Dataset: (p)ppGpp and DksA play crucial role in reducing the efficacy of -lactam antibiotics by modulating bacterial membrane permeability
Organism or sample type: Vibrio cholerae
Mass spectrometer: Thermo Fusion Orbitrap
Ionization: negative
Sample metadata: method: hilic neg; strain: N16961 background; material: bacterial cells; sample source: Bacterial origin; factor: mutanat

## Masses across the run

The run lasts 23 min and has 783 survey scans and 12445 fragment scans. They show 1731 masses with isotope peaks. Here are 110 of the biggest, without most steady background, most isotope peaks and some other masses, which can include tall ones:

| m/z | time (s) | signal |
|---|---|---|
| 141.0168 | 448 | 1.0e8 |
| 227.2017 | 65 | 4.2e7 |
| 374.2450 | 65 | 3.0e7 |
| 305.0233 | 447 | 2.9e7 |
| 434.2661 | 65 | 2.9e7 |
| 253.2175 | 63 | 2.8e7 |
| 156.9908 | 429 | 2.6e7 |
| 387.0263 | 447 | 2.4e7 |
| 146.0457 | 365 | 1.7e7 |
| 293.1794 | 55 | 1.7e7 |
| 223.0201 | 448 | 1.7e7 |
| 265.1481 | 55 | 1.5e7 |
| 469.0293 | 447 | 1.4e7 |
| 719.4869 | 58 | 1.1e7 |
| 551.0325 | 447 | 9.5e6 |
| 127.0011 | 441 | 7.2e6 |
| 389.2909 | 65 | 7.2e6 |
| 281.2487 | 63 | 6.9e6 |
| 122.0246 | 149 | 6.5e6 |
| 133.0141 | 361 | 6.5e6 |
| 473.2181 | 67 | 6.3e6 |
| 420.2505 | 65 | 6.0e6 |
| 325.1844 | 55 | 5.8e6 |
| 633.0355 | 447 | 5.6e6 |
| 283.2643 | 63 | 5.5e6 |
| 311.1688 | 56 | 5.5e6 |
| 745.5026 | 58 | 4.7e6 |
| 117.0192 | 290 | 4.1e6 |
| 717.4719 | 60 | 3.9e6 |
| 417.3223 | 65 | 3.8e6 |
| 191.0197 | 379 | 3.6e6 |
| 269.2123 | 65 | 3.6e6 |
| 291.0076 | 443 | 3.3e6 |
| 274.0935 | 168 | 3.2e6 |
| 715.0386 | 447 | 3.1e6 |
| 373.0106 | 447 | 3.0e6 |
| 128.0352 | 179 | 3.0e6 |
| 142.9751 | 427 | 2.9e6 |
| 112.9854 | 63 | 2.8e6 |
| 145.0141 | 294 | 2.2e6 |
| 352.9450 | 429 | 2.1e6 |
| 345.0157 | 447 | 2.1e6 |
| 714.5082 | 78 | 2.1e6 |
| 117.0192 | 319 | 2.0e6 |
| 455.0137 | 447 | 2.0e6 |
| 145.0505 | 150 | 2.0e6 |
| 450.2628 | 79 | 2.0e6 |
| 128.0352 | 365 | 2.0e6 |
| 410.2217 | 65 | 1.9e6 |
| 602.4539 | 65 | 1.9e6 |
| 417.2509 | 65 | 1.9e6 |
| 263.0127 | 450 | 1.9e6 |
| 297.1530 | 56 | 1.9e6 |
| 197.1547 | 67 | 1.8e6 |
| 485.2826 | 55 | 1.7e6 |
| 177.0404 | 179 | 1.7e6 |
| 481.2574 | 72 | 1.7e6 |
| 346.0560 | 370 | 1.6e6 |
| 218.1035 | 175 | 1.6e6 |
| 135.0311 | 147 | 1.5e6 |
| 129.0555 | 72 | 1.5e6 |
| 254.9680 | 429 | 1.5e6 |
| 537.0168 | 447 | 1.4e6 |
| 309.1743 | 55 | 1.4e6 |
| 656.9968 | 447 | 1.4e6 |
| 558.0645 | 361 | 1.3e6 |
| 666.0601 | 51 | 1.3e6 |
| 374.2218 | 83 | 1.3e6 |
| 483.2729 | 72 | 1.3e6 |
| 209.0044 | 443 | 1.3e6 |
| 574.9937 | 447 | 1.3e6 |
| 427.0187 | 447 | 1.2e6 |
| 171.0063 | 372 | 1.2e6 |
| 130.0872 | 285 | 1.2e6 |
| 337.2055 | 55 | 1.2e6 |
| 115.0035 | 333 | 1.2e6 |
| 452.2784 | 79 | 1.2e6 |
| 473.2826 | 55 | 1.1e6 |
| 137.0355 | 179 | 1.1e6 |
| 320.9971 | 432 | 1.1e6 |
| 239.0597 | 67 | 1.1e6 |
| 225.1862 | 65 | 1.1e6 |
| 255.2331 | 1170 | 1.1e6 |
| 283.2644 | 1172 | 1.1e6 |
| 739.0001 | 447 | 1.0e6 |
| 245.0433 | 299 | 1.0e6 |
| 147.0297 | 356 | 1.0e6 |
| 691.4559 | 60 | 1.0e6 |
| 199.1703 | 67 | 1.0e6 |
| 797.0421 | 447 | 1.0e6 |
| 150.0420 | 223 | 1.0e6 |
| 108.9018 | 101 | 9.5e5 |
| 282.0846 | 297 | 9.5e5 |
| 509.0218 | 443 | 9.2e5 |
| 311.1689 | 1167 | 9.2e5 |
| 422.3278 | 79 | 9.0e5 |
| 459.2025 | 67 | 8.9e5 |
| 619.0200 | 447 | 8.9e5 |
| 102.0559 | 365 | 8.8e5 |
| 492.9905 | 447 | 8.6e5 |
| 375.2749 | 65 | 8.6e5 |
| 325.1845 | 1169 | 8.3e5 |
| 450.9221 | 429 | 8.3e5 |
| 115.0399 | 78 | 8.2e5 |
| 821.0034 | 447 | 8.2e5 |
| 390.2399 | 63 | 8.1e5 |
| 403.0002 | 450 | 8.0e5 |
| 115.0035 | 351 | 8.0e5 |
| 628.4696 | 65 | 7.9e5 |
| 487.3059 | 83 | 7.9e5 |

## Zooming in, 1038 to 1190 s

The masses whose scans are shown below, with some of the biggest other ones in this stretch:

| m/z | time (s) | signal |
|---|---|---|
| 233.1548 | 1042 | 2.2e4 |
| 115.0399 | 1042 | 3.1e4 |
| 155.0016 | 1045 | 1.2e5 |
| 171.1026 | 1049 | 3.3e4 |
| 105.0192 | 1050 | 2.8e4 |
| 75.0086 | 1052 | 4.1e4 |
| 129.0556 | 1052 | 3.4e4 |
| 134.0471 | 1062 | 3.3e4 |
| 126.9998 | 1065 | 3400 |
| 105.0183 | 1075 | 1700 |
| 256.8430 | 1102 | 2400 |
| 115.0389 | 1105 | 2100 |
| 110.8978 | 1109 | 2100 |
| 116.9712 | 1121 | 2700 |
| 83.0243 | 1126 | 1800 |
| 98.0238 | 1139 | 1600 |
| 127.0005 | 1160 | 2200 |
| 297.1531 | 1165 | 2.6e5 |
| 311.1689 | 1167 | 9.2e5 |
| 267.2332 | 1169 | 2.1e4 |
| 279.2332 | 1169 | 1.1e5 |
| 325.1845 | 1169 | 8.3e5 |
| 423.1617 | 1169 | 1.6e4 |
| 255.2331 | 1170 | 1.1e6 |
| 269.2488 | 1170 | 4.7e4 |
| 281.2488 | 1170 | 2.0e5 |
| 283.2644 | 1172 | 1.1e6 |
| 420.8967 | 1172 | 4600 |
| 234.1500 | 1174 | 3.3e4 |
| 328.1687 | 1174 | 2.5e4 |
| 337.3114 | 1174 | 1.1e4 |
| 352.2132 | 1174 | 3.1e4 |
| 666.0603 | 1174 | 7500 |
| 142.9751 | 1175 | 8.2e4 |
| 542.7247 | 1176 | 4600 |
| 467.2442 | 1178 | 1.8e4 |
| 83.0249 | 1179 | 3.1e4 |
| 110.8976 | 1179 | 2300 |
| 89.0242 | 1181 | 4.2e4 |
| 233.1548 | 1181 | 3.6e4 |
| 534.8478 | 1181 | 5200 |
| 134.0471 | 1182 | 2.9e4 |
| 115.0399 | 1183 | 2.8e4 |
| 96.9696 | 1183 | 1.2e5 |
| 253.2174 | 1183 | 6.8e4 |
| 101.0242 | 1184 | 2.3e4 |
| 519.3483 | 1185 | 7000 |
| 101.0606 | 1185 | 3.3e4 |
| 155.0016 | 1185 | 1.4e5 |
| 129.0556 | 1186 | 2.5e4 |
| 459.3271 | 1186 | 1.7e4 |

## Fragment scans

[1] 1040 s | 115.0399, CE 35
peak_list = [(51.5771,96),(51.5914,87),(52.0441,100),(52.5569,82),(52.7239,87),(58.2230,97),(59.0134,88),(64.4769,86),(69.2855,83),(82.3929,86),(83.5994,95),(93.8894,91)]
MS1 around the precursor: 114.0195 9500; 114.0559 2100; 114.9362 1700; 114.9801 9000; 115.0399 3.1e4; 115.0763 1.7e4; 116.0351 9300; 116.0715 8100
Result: Composition C5H7O3-; not identified further. A better scan would help confirm this. Some main peaks are unassigned, so the spectrum may be mixed.

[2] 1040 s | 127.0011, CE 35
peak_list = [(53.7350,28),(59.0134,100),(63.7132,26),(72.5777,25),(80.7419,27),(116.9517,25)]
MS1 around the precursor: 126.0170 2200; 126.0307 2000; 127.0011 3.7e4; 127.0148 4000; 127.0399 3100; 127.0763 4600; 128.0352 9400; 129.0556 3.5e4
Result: Ion formula probably C3H4NaO4-. This ion alone may not settle the call. Some main peaks are unassigned, so the spectrum may be mixed.

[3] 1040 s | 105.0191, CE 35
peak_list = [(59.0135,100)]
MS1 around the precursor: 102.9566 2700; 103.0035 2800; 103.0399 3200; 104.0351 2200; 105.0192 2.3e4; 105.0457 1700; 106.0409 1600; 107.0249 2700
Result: Ion formula probably C3H5O4-.
Peaks: 59.0135 C2H3O2- loss of CH2O2

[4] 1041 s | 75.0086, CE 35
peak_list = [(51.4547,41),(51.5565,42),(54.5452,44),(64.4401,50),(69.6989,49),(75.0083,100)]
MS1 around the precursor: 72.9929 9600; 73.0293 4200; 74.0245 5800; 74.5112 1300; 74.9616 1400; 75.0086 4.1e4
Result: Ion formula probably C2H3O3-. May be an in-source fragment. Some main peaks are unassigned, so the spectrum may be mixed.

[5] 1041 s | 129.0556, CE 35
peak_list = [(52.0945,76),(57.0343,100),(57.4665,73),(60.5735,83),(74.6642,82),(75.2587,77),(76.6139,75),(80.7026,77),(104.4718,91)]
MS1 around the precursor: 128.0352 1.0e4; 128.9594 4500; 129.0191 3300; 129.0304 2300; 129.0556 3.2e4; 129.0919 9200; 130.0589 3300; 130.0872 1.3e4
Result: Composition C6H9O3-; not identified further. A better scan would help confirm this. Some main peaks are unassigned, so the spectrum may be mixed.

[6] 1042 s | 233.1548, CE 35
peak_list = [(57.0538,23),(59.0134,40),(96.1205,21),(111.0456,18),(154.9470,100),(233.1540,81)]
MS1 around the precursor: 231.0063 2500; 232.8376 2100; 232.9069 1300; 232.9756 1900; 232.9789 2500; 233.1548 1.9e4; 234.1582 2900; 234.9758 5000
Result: Ion formula probably C15H21O2-. Some main peaks are unassigned, so the spectrum may be mixed.

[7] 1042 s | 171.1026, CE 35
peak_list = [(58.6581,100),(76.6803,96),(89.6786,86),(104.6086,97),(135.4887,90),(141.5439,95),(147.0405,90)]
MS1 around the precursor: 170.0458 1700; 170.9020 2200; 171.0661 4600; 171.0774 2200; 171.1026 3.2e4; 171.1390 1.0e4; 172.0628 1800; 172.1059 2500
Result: Ion formula probably C9H15O3-. A better scan would help confirm this. Some main peaks are unassigned, so the spectrum may be mixed.

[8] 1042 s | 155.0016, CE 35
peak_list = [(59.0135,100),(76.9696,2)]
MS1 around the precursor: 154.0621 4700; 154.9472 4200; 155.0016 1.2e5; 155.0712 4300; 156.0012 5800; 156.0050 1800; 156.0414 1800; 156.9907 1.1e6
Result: Ion formula probably C3H7O5S-. This spectrum alone may not be enough to confirm it.
Possible structures for C3H8O5S [M-H]- (probability): LLQ, O=S(=O)(O)CC(O)CO 45%; 2,2-dihydroxypropane-1-sulfonic acid, CC(O)(O)CS(=O)(=O)O 3%; other 52%
Peaks: 59.0135 C2H3O2- loss of CH4O3S

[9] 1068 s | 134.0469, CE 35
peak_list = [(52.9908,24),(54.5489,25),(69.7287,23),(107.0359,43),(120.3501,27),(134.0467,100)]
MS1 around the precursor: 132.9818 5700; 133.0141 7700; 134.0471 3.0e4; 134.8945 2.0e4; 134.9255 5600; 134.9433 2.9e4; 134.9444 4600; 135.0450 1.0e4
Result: Composition C5H4N5-; not identified further. A better scan would help confirm this.

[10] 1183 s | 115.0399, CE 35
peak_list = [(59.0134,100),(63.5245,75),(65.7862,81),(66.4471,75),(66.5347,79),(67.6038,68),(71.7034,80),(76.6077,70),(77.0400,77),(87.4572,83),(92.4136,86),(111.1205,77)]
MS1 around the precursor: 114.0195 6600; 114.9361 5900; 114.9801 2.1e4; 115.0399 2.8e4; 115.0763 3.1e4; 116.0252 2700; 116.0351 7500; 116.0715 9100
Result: Composition C5H7O3-; not identified further. A better scan would help confirm this. Some main peaks are unassigned, so the spectrum may be mixed. The spectrum may be mixed.

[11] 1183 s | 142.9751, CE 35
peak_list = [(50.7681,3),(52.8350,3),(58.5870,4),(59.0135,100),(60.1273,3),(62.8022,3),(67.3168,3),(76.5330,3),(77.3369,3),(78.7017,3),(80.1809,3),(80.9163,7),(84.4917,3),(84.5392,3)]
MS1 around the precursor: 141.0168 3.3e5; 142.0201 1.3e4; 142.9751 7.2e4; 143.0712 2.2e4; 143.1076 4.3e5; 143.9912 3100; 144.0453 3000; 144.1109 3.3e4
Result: Ion formula probably C2H4ClO5-. This ion alone may not settle the call. The spectrum may be mixed.

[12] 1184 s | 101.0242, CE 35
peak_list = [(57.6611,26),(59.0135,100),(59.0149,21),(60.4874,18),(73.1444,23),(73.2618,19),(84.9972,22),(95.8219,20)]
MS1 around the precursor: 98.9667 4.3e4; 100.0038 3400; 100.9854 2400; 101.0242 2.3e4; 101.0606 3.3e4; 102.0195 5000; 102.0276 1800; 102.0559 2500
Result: Ion formula probably C4H5O3-. A better scan would help confirm this. Some main peaks are unassigned, so the spectrum may be mixed. The spectrum may be mixed.

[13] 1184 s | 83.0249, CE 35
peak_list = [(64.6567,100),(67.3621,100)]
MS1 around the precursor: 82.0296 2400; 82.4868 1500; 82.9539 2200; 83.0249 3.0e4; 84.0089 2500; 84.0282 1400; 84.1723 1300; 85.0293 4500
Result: Composition C3H3N2O-; not identified further. A better scan would help confirm this. Some main peaks are unassigned, so the spectrum may be mixed.

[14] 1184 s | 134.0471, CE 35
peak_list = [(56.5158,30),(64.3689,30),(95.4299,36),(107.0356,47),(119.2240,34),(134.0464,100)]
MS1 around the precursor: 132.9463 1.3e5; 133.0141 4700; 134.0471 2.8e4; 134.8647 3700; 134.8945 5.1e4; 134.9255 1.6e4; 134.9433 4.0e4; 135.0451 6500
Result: Composition C5H4N5-; not identified further. A better scan would help confirm this.

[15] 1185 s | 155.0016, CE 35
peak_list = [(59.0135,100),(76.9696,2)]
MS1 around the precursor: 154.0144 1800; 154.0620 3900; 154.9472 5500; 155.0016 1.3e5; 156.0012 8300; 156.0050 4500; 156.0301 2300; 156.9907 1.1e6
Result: Ion formula probably C3H7O5S-. This spectrum alone may not be enough to confirm it.
Possible structures for C3H8O5S [M-H]- (probability): LLQ, O=S(=O)(O)CC(O)CO 45%; 2,2-dihydroxypropane-1-sulfonic acid, CC(O)(O)CS(=O)(=O)O 3%; other 52%
Peaks: 59.0135 C2H3O2- loss of CH4O3S

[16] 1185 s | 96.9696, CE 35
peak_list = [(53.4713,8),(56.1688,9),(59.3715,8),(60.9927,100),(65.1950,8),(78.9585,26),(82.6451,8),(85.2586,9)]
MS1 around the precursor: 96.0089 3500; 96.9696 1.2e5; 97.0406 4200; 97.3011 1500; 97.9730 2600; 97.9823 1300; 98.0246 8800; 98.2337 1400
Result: Ion formula probably CH2ClO3-. A better scan would help confirm this.
Possible structures (probability): chloromethanetriol, OC(O)(O)Cl as [M-H]- 21%; Carbonic acid, O=C(O)O as [M+Cl]- 12%; other 67%
Peaks: 78.9585 CClO2- loss of H2O; 60.9927 CHO3- loss of HCl

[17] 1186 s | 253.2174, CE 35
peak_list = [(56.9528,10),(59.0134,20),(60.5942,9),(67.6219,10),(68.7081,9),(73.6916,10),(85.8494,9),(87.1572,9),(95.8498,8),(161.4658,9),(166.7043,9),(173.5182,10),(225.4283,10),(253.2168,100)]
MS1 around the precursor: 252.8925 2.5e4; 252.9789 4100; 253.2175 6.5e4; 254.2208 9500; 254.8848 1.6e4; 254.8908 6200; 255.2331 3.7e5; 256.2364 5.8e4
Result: Ion formula probably C16H29O2-. A better scan would help confirm this.

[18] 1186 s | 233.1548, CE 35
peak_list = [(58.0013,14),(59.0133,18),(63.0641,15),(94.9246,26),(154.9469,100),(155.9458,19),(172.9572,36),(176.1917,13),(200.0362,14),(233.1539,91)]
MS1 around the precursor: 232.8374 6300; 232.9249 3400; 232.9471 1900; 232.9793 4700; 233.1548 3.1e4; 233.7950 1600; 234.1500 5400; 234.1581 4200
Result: Ion formula probably C15H21O2-. A better scan would help confirm this. Some main peaks are unassigned, so the spectrum may be mixed.

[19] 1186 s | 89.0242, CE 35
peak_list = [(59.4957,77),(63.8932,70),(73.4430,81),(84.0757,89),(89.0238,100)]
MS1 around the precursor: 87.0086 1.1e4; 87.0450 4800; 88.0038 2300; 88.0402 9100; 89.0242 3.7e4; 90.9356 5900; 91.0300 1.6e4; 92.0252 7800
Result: Composition C3H5O3-; not identified further. May be an in-source fragment. Some main peaks are unassigned, so the spectrum may be mixed.

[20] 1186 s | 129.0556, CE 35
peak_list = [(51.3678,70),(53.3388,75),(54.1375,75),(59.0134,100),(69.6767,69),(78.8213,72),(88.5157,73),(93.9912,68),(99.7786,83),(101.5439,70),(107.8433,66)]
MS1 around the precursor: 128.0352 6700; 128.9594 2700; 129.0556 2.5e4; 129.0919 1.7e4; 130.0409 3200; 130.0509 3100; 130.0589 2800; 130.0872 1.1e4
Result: Ion formula probably C6H9O3-. A better scan would help confirm this. Some main peaks are unassigned, so the spectrum may be mixed.

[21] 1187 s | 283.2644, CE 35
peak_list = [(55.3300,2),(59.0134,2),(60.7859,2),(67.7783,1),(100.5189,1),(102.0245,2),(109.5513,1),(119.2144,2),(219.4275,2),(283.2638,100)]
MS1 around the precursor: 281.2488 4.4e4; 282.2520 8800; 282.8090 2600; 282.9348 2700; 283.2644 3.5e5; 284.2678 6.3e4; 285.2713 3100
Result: Composition C18H35O2-; not identified further. A better scan would help confirm this.

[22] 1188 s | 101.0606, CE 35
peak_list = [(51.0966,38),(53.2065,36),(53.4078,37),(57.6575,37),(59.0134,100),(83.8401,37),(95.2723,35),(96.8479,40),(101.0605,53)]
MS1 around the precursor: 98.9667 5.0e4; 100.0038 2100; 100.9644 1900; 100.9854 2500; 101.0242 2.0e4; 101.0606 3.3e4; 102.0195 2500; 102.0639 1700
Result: Composition C5H9O2-; not identified further. A better scan would help confirm this. Some main peaks are unassigned, so the spectrum may be mixed.

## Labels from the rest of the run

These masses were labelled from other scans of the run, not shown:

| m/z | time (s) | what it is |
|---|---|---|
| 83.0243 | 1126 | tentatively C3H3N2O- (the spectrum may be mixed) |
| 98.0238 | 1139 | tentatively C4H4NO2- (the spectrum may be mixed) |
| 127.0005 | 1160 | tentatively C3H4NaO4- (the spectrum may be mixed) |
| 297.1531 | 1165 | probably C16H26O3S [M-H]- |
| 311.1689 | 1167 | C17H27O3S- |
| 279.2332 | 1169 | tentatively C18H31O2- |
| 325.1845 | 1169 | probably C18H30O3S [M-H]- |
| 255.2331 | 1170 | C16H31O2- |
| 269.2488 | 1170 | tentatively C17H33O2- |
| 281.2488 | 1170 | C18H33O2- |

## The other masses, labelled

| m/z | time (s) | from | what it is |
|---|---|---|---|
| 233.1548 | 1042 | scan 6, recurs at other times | tentatively C15H21O2- (the spectrum may be mixed) (perhaps background, or a peak's tail) |
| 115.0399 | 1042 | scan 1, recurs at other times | probably C5H7O3- (the spectrum may be mixed) (perhaps background, or a peak's tail) |
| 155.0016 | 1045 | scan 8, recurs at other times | tentatively C3H7O5S- (perhaps background, or a peak's tail) |
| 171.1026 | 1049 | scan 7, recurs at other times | tentatively C9H15O3- (the spectrum may be mixed) (perhaps background, or a peak's tail) |
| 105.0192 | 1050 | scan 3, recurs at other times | tentatively C3H5O4- (perhaps background, or a peak's tail) |
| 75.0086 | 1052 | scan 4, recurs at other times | tentatively C2H3O3- (the spectrum may be mixed) (perhaps background, or a peak's tail) |
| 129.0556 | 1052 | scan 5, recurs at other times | probably C6H9O3- (the spectrum may be mixed) (perhaps background, or a peak's tail) |
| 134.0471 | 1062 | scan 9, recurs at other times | probably C5H4N5- (perhaps background, or a peak's tail) |
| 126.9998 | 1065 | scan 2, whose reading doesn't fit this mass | unlabelled |
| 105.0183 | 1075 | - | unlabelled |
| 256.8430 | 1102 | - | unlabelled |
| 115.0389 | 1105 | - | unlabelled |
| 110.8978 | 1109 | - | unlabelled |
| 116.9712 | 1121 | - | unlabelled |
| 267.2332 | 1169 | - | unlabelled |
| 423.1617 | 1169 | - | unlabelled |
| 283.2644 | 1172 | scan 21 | probably C18H35O2- |
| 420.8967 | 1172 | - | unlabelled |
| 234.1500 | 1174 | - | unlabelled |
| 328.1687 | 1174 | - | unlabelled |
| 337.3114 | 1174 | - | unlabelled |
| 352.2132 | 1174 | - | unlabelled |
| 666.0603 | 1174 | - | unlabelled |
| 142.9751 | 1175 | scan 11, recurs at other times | tentatively C2H4ClO5- (the spectrum may be mixed) (perhaps background, or a peak's tail) |
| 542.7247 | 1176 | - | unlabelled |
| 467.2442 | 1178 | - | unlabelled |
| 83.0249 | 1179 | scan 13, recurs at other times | probably C3H3N2O- (the spectrum may be mixed) (perhaps background, or a peak's tail) |
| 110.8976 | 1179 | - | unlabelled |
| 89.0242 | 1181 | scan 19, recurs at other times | probably C3H5O3- (the spectrum may be mixed) (perhaps background, or a peak's tail) |
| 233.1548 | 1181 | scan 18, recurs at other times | tentatively C15H21O2- (the spectrum may be mixed) (perhaps background, or a peak's tail) |
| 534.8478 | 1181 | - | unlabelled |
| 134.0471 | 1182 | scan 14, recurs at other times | probably C5H4N5- (perhaps background, or a peak's tail) |
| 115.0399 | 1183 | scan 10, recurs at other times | probably C5H7O3- (the spectrum may be mixed) (perhaps background, or a peak's tail) |
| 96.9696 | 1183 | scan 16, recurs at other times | tentatively CH2ClO3- (perhaps background, or a peak's tail) |
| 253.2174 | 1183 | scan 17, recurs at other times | tentatively C16H29O2- (perhaps background, or a peak's tail) |
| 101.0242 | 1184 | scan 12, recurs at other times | tentatively C4H5O3- (the spectrum may be mixed) (perhaps background, or a peak's tail) |
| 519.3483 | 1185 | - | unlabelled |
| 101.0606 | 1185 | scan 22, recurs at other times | probably C5H9O2- (the spectrum may be mixed) (perhaps background, or a peak's tail) |
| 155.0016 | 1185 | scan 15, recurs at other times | tentatively C3H7O5S- (perhaps background, or a peak's tail) |
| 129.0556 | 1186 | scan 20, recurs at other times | tentatively C6H9O3- (the spectrum may be mixed) (perhaps background, or a peak's tail) |
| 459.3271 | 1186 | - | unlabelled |